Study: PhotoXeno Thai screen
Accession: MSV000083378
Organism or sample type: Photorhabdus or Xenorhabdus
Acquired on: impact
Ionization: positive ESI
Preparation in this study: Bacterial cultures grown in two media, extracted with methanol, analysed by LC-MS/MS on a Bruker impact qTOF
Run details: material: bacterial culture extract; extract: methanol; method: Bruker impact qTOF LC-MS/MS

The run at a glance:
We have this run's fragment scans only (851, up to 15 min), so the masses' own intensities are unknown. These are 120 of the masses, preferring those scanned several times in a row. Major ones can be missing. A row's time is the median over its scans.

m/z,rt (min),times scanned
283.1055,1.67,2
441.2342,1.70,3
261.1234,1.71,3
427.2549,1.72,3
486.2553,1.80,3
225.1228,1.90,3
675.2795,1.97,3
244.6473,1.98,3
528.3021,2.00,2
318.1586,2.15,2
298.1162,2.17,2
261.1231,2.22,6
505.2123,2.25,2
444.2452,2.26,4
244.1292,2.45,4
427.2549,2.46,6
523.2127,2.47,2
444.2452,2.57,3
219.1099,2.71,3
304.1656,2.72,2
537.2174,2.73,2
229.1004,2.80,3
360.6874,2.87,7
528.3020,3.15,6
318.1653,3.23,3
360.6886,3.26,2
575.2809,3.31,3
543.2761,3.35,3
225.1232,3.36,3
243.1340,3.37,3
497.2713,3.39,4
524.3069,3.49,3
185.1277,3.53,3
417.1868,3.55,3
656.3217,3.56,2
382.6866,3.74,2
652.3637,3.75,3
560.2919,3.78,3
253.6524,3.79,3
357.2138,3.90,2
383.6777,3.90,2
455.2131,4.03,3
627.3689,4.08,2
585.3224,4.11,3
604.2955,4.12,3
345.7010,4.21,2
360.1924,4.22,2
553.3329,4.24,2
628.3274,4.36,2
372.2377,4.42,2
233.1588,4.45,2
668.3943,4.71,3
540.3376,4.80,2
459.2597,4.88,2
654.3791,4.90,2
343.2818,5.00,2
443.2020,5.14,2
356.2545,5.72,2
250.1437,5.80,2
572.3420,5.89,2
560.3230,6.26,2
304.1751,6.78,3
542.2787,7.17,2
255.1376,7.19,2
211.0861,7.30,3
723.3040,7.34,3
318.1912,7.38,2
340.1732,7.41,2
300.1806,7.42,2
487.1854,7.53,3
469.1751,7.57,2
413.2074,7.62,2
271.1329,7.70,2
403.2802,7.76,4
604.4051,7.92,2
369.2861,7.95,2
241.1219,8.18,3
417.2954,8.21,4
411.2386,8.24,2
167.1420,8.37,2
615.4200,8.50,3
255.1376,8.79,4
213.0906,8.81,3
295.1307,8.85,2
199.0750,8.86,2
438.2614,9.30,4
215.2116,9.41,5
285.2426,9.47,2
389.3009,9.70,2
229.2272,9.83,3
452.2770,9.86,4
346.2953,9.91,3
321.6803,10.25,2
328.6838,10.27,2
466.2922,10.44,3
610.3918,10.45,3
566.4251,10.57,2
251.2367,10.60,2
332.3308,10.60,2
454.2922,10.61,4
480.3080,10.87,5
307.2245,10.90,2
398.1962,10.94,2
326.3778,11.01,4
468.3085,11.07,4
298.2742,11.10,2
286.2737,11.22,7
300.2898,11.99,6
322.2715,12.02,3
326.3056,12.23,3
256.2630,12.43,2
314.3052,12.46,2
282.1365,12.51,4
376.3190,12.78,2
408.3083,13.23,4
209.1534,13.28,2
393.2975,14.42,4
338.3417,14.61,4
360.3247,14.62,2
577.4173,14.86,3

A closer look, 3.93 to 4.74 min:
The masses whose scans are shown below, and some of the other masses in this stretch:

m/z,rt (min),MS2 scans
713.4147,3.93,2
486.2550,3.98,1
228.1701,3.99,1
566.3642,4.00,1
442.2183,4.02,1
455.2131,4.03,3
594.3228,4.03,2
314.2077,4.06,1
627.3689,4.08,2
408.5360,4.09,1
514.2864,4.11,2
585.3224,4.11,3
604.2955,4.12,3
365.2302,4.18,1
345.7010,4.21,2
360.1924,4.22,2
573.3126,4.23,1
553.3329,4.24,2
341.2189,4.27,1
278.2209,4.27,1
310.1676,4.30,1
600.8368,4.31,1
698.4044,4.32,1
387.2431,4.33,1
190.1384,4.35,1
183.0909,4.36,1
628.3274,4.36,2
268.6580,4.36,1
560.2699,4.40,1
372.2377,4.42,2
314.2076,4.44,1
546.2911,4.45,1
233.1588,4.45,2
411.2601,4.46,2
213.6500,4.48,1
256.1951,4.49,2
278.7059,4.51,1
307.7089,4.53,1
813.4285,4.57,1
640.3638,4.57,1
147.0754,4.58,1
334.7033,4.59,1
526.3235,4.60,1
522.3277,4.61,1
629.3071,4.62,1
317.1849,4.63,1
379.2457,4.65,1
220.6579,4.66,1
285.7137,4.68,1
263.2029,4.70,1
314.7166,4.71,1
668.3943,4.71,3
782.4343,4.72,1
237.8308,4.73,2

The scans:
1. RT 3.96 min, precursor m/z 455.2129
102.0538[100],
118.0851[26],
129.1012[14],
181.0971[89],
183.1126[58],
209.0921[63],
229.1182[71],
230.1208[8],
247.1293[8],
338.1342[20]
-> Composition C20H31N4O8+; not identified further.
Peak formulas, by exact mass:
- 338.1342 C15H20N3O6+
- 183.1126 C9H15N2O2+
- 181.0971 C9H13N2O2+
- 129.1012 C6H13N2O+
- 118.0851 C5H12NO2+
- 102.0538 C4H8NO2+

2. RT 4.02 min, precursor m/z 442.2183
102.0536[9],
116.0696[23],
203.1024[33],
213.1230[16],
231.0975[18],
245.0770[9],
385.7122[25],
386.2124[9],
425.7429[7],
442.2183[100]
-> By mass alone: 116.0696 C5H10NO2+, 102.0536 C4H8NO2+.

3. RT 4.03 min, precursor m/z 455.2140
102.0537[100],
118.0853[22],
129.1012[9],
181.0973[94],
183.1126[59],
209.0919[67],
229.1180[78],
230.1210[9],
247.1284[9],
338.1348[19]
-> Composition C20H31N4O8+; not identified further.
Peak formulas, by exact mass:
- 209.0919 C10H13N2O3+
- 183.1126 C9H15N2O2+
- 181.0973 C9H13N2O2+
- 129.1012 C6H13N2O+
- 118.0853 C5H12NO2+
- 102.0537 C4H8NO2+

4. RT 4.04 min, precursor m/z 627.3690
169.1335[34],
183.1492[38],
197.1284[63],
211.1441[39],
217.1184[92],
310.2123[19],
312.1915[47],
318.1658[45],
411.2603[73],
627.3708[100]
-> Tentatively CCC(C)C(NC(=O)C1CCCN1C(=O)C(N)C(C)C)C(=O)NC(C(=O)N1CCCC1C(=O)NC(C(=O)O)C(C)O)C(C)O or a related isomer (C29H50N6O9, [M+H]+).
Candidates for C29H50N6O9 [M+H]+, with the chance of each:
- CCC(C)C(NC(=O)C1CCCN1C(=O)C(N)C(C)C)C(=O)NC(C(=O)N1CCCC1C(=O)NC(C(=O)O)C(C)O)C(C)O 38%
- CC(C)CC(NC(=O)C1CCCN1C(=O)C(N)C(C)C)C(=O)NC(C(=O)N1CCCC1C(=O)NC(C(=O)O)C(C)O)C(C)O (in silico) 4%
- something else 58%
Peak formulas, by exact mass:
- 627.3708 precursor
- 197.1284 C10H17N2O2+
- 183.1492 C10H19N2O+
- 169.1335 C9H17N2O+

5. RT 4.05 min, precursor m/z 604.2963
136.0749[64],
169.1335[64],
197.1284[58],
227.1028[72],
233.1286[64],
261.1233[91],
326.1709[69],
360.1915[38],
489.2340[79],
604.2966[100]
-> Likely beta-casochemotide-1, CC(C)C(NC(=O)C1CCCN1C(=O)C(N)Cc1ccc(O)cc1)C(=O)NC(CCC(=O)O)C(=O)N1CCCC1C(=O)O or a close isomer (C29H41N5O9, [M+H]+).
Peak formulas, by exact mass:
- 604.2966 precursor
- 489.2340 C24H33N4O7+
- 197.1284 C10H17N2O2+
- 169.1335 C9H17N2O+
- 136.0749 C8H10NO+

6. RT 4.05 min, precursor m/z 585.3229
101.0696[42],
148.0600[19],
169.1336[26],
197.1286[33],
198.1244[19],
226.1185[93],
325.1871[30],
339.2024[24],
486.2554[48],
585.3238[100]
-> Tentatively CC(C)CC(NC(=O)C(CCC(N)=O)NC(=O)C1CCCN1C(=O)C(N)C(C)C)C(=O)NC(CCC(=O)O)C(=O)O or a related isomer (C26H44N6O9, [M+H]+). Class: Polypeptides.
Candidates for C26H44N6O9 [M+H]+, with the chance of each:
- CC(C)CC(NC(=O)C(CCC(N)=O)NC(=O)C1CCCN1C(=O)C(N)C(C)C)C(=O)NC(CCC(=O)O)C(=O)O 22%
- CCC(C)C(NC(=O)C(CCC(N)=O)NC(=O)C1CCCN1C(=O)C(N)C(C)C)C(=O)NC(CCC(=O)O)C(=O)O (in silico) 4%
- something else 74%
Peak formulas, by exact mass:
- 585.3238 precursor
- 486.2554 C21H36N5O8+ (C5H9NO lost)
- 197.1286 C10H17N2O2+
- 169.1336 C9H17N2O+
- 101.0696 C4H9N2O+

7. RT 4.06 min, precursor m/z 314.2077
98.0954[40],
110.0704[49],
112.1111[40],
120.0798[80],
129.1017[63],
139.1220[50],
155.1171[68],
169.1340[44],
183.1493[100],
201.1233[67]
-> Ion C15H28N3O4+, likely [M+H]+ of C15H27N3O4; structure open.
Peak formulas, by exact mass:
- 201.1233 C9H17N2O3+
- 183.1493 C10H19N2O+
- 169.1340 C9H17N2O+
- 155.1171 C8H15N2O+
- 139.1220 C8H15N2+
- 129.1017 C6H13N2O+
- 112.1111 C7H14N+
- 110.0704 C5H8N3+
- 98.0954 C6H12N+

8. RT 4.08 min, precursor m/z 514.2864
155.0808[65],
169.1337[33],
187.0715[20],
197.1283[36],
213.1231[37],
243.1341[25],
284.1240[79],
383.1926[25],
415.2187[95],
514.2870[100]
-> Ion C23H40N5O8+, likely [M+H]+ of C23H39N5O8; structure open.
Peak formulas, by exact mass:
- 514.2870 precursor
- 284.1240 C12H18N3O5+
- 213.1231 C10H17N2O3+
- 197.1283 C10H17N2O2+
- 187.0715 C7H11N2O4+
- 169.1337 C9H17N2O+
- 155.0808 C7H11N2O2+

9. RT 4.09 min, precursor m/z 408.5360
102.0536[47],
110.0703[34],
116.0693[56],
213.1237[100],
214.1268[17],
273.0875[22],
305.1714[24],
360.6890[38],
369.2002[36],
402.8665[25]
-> By mass alone: 116.0693 C5H10NO2+, 102.0536 C4H8NO2+.

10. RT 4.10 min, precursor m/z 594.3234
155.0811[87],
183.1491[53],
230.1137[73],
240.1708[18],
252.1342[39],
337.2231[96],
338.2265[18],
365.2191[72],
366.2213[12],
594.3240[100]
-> Tentatively CCC(C)C(NC(=O)C1CCCN1C(=O)CNC(=O)C1CCCN1)C(=O)N1CCCC1C(=O)NC(CC(N)=O)C(=O)O or a related isomer (C27H43N7O8, [M+H]+).
Peak formulas, by exact mass:
- 594.3240 precursor
- 183.1491 C10H19N2O+
- 155.0811 C7H11N2O2+

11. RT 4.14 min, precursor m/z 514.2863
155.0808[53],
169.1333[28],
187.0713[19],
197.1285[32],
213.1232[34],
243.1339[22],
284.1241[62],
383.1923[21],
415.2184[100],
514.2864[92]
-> Ion C23H40N5O8+, likely [M+H]+ of C23H39N5O8; structure open.
Peak formulas, by exact mass:
- 514.2864 precursor
- 284.1241 C12H18N3O5+
- 213.1232 C10H17N2O3+
- 197.1285 C10H17N2O2+
- 187.0713 C7H11N2O4+
- 169.1333 C9H17N2O+
- 155.0808 C7H11N2O2+

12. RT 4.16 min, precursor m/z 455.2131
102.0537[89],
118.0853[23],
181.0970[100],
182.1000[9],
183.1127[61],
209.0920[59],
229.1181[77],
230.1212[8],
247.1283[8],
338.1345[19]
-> Composition C20H31N4O8+; not identified further.
Peak formulas, by exact mass:
- 209.0920 C10H13N2O3+
- 183.1127 C9H15N2O2+
- 181.0970 C9H13N2O2+
- 118.0853 C5H12NO2+
- 102.0537 C4H8NO2+

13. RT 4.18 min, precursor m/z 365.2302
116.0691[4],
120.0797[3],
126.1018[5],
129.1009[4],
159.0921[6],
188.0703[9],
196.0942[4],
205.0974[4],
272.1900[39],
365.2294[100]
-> By mass alone: 116.0691 C5H10NO2+.

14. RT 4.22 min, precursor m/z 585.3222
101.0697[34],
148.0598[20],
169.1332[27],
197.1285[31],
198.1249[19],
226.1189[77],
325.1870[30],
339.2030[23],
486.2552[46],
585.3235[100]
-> Tentatively CC(C)CC(NC(=O)C(CCC(N)=O)NC(=O)C1CCCN1C(=O)C(N)C(C)C)C(=O)NC(CCC(=O)O)C(=O)O or a related isomer (C26H44N6O9, [M+H]+). Class: Polypeptides.
Candidates for C26H44N6O9 [M+H]+, with the chance of each:
- CC(C)CC(NC(=O)C(CCC(N)=O)NC(=O)C1CCCN1C(=O)C(N)C(C)C)C(=O)NC(CCC(=O)O)C(=O)O 22%
- CCC(C)C(NC(=O)C(CCC(N)=O)NC(=O)C1CCCN1C(=O)C(N)C(C)C)C(=O)NC(CCC(=O)O)C(=O)O (in silico) 4%
- something else 74%
Peak formulas, by exact mass:
- 585.3235 precursor
- 486.2552 C21H36N5O8+ (C5H9NO lost)
- 339.2030 C16H27N4O4+
- 198.1249 C14H16N+
- 197.1285 C10H17N2O2+
- 169.1332 C9H17N2O+
- 101.0697 C4H9N2O+

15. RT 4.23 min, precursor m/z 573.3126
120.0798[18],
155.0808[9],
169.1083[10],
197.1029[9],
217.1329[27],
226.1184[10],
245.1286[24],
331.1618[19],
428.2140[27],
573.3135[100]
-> Ion C27H41N8O6+, likely [M+H]+ of C27H40N8O6; structure open.
Peak formulas, by exact mass:
- 573.3135 precursor
- 217.1329 C13H17N2O+
- 197.1029 C8H13N4O2+
- 155.0808 C7H11N2O2+

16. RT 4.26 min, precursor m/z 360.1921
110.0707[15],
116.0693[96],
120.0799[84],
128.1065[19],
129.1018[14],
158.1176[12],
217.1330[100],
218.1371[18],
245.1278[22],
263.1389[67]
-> Tentatively Pro-Phe-Pro, O=C(NC(Cc1ccccc1)C(=O)N1CCCC1C(=O)O)C1CCCN1 or a related isomer (C19H25N3O4, [M+H]+).
Peak formulas, by exact mass:
- 263.1389 C14H19N2O3+ (C5H7NO lost)
- 245.1278 C14H17N2O2+
- 217.1330 C13H17N2O+
- 158.1176 C8H16NO2+
- 129.1018 C6H13N2O+
- 128.1065 C7H14NO+
- 116.0693 C5H10NO2+
- 110.0707 C5H8N3+

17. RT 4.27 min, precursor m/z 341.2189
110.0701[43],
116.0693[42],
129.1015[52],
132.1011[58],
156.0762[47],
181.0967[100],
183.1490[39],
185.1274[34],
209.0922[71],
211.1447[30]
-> By mass alone: 116.0693 C5H10NO2+.

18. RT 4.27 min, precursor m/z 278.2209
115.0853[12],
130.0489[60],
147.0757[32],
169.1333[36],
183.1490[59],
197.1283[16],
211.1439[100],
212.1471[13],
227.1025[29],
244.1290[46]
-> By mass alone: 115.0853 C5H11N2O+.

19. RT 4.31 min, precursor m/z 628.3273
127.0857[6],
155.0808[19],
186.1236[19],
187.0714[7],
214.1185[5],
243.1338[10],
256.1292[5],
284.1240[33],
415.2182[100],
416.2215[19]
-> Ion C27H46N7O10+, likely [M+H]+ of C27H45N7O10; structure open.
Candidates for C27H45N7O10 [M+H]+, with the chance of each:
- CCC(C)C(NC(=O)C(CCC(=O)O)NC(=O)CNC(=O)C1CCCN1C(=O)C(NC(=O)C(N)CC(N)=O)C(C)C)C(=O)O (in silico) 8%
- CC(C)CC(NC(=O)C(CCC(=O)O)NC(=O)CNC(=O)C1CCCN1C(=O)C(NC(=O)C(N)CC(N)=O)C(C)C)C(=O)O (in silico) 3%
- something else 89%
Peak formulas, by exact mass:
- 155.0808 C7H11N2O2+
- 127.0857 C6H11N2O+

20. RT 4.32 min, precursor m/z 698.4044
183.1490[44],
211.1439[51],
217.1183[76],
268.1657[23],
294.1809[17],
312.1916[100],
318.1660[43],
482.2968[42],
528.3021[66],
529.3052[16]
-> Ion C32H56N7O10+, likely [M+H]+ of C32H55N7O10; structure open. Class: Polypeptides.
Peak formulas, by exact mass:
- 211.1439 C11H19N2O2+
- 183.1490 C10H19N2O+

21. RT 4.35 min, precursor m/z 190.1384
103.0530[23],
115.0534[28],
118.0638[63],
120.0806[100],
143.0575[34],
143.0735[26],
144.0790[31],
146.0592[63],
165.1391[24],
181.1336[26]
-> Not annotated.

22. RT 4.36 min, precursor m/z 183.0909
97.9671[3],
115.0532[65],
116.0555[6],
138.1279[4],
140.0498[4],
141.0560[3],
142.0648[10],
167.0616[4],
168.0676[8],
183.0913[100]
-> [M+H]+ of C12H10N2, probably Harman, Cc1nccc2c1[nH]c1ccccc12.
Candidates for C12H10N2 [M+H]+, with the chance of each:
- Harman, Cc1nccc2c1[nH]c1ccccc12 89%
- something else 11%
Peak formulas, by exact mass:
- 183.0913 precursor
- 142.0648 C10H8N+ (C2H3N lost)
- 140.0498 C10H6N+ (C2H5N lost)
- 115.0532 C9H7+ (C3H4N2 lost)

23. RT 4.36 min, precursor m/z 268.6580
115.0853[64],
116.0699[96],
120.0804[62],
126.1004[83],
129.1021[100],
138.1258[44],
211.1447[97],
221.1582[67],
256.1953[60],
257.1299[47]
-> Unknown.

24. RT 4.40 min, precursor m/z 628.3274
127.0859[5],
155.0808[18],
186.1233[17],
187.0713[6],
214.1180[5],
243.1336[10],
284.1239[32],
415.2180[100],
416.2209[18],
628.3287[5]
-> Ion C27H46N7O10+, likely [M+H]+ of C27H45N7O10; structure open.
Candidates for C27H45N7O10 [M+H]+, with the chance of each:
- CCC(C)C(NC(=O)C(CCC(=O)O)NC(=O)CNC(=O)C1CCCN1C(=O)C(NC(=O)C(N)CC(N)=O)C(C)C)C(=O)O (in silico) 8%
- CC(C)CC(NC(=O)C(CCC(=O)O)NC(=O)CNC(=O)C1CCCN1C(=O)C(NC(=O)C(N)CC(N)=O)C(C)C)C(=O)O (in silico) 3%
- something else 89%
Peak formulas, by exact mass:
- 628.3287 precursor
- 214.1180 C9H16N3O3+
- 186.1233 C8H16N3O2+
- 155.0808 C7H11N2O2+
- 127.0859 C6H11N2O+

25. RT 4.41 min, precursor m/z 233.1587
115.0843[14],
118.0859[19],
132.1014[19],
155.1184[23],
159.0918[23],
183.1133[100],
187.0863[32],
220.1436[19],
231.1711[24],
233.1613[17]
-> By mass alone: 155.1184 C8H15N2O+, 118.0859 C5H12NO2+, 115.0843 C5H11N2O+.

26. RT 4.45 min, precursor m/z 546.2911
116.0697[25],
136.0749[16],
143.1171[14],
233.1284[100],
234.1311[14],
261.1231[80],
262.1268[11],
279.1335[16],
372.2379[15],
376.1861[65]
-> Ion C27H40N5O7+, likely [M+H]+ of C27H39N5O7; structure open.
Candidates for C27H39N5O7 [M+H]+, with the chance of each:
- CC(N)C(=O)NC(C(=O)N1CCCC1C(=O)NC(Cc1ccc(O)cc1)C(=O)N1CCCC1C(=O)O)C(C)C 9%
- CCC(C)C(NC(=O)CN)C(=O)N1CCCC1C(=O)NC(Cc1ccc(O)cc1)C(=O)N1CCCC1C(=O)O (in silico) 3%
- something else 88%
Peak formulas, by exact mass:
- 143.1171 C7H15N2O+
- 136.0749 C8H10NO+
- 116.0697 C5H10NO2+

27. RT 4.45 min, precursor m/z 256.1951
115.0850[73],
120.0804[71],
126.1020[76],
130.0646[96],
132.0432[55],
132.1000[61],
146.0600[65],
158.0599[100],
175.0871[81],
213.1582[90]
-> Not annotated.

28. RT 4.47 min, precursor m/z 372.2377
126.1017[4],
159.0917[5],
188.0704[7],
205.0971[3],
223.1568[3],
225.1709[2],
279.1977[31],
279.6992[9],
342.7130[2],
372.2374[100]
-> Not annotated.

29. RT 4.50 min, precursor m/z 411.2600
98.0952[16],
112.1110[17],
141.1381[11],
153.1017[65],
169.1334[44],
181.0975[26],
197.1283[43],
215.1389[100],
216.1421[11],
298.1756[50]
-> Ion C20H35N4O5+, likely [M+H]+ of C20H34N4O5; structure open.
Peak formulas, by exact mass:
- 197.1283 C10H17N2O2+
- 181.0975 C9H13N2O2+
- 169.1334 C9H17N2O+
- 153.1017 C8H13N2O+
- 141.1381 C8H17N2+
- 112.1110 C7H14N+
- 98.0952 C6H12N+

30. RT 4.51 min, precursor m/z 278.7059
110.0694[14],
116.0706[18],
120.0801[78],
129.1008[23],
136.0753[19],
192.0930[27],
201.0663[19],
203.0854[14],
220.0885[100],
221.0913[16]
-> No annotation.

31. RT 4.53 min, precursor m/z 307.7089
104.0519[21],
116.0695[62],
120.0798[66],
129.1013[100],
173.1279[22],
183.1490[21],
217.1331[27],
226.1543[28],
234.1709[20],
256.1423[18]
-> Unknown.

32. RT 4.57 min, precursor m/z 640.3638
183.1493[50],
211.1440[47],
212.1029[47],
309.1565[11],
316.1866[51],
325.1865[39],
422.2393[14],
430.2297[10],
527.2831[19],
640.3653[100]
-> Ion C29H50N7O9+, likely [M+H]+ of C29H49N7O9; structure open. Class: Polypeptides. This scan alone may not settle the call.
Peak formulas, by exact mass:
- 640.3653 precursor
- 183.1493 C10H19N2O+

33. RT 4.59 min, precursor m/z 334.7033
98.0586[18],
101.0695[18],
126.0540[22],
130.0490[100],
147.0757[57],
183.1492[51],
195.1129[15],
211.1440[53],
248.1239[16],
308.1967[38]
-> By mass alone: 101.0695 C4H9N2O+.

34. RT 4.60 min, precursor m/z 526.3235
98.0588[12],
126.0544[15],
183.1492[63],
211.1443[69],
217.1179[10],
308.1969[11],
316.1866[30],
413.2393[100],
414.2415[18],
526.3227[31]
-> Ion C25H44N5O7+, likely [M+H]+ of C25H43N5O7; structure open.
Peak formulas, by exact mass:
- 526.3227 precursor
- 308.1969 C16H26N3O3+
- 217.1179 C9H17N2O4+
- 183.1492 C10H19N2O+
- 126.0544 C6H8NO2+
- 98.0588 C5H8NO+

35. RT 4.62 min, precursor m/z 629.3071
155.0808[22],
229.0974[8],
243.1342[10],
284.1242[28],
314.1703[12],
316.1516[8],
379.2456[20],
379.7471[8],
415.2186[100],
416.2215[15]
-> Ion C27H45N6O11+, likely [M+H]+ of C27H44N6O11; structure open.
Peak formulas, by exact mass:
- 155.0808 C7H11N2O2+

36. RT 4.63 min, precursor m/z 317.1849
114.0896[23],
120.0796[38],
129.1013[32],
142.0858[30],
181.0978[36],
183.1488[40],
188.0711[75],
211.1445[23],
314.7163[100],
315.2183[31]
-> Unknown.

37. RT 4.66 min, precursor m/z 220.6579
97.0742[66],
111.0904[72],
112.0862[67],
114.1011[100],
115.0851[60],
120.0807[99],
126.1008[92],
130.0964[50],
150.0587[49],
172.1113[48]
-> Not annotated.

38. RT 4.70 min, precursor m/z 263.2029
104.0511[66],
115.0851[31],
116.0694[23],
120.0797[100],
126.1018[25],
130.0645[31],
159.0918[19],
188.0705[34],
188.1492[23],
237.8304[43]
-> Unassigned.

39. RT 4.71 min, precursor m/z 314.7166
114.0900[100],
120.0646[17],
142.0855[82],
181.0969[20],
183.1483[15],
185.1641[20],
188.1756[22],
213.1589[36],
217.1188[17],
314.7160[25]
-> No confident match or formula.

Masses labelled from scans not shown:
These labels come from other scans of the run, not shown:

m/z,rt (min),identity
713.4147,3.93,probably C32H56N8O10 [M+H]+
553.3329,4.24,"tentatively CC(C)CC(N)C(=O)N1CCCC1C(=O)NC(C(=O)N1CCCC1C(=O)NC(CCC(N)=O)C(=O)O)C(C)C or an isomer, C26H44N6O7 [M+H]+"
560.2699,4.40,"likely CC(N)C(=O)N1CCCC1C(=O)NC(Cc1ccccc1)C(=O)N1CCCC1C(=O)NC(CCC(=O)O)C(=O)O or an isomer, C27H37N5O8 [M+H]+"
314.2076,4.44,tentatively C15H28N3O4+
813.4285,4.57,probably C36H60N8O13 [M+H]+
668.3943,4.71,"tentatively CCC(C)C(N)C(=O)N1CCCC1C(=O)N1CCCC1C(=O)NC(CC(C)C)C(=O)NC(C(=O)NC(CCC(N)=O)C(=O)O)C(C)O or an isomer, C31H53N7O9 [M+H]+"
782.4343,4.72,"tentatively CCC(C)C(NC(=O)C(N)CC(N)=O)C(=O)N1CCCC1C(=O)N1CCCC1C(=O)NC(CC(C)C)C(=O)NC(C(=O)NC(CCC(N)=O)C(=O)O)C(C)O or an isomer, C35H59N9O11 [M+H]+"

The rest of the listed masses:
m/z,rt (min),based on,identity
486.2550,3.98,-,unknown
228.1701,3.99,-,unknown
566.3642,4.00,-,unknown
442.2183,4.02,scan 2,unknown
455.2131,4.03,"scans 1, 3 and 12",C20H31N4O8+
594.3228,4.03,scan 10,"tentatively CCC(C)C(NC(=O)C1CCCN1C(=O)CNC(=O)C1CCCN1)C(=O)N1CCCC1C(=O)NC(CC(N)=O)C(=O)O or an isomer, C27H43N7O8 [M+H]+"
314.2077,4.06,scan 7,probably C15H27N3O4 [M+H]+
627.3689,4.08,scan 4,"tentatively CCC(C)C(NC(=O)C1CCCN1C(=O)C(N)C(C)C)C(=O)NC(C(=O)N1CCCC1C(=O)NC(C(=O)O)C(C)O)C(C)O or an isomer, C29H50N6O9 [M+H]+"
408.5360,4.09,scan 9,unknown
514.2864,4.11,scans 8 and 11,probably C23H39N5O8 [M+H]+
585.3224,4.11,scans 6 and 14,"tentatively CC(C)CC(NC(=O)C(CCC(N)=O)NC(=O)C1CCCN1C(=O)C(N)C(C)C)C(=O)NC(CCC(=O)O)C(=O)O or an isomer, C26H44N6O9 [M+H]+"
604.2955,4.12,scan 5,"likely beta-casochemotide-1 or an isomer, C29H41N5O9 [M+H]+"
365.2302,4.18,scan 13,unknown
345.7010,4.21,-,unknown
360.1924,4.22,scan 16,"tentatively Pro-Phe-Pro or an isomer, C19H25N3O4 [M+H]+"
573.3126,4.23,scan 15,probably C27H40N8O6 [M+H]+
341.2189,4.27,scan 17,unknown
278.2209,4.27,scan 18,unknown
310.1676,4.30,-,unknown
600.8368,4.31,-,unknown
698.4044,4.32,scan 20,probably C32H55N7O10 [M+H]+
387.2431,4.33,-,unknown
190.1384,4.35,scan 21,unknown
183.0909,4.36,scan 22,"likely Harman, C12H10N2 [M+H]+"
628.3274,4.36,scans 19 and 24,probably C27H45N7O10 [M+H]+
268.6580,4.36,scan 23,unknown
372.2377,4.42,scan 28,unknown
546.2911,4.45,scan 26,probably C27H39N5O7 [M+H]+
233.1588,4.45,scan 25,unknown
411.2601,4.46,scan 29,probably C20H34N4O5 [M+H]+
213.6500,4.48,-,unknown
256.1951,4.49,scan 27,unknown
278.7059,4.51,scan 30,unknown
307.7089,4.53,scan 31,unknown
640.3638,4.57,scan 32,probably C29H49N7O9 [M+H]+
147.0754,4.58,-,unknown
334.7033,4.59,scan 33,unknown
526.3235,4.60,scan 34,probably C25H43N5O7 [M+H]+
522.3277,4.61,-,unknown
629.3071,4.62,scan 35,probably C27H44N6O11 [M+H]+
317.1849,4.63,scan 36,unknown
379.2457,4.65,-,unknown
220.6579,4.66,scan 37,unknown
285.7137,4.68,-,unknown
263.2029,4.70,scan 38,unknown
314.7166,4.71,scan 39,unknown
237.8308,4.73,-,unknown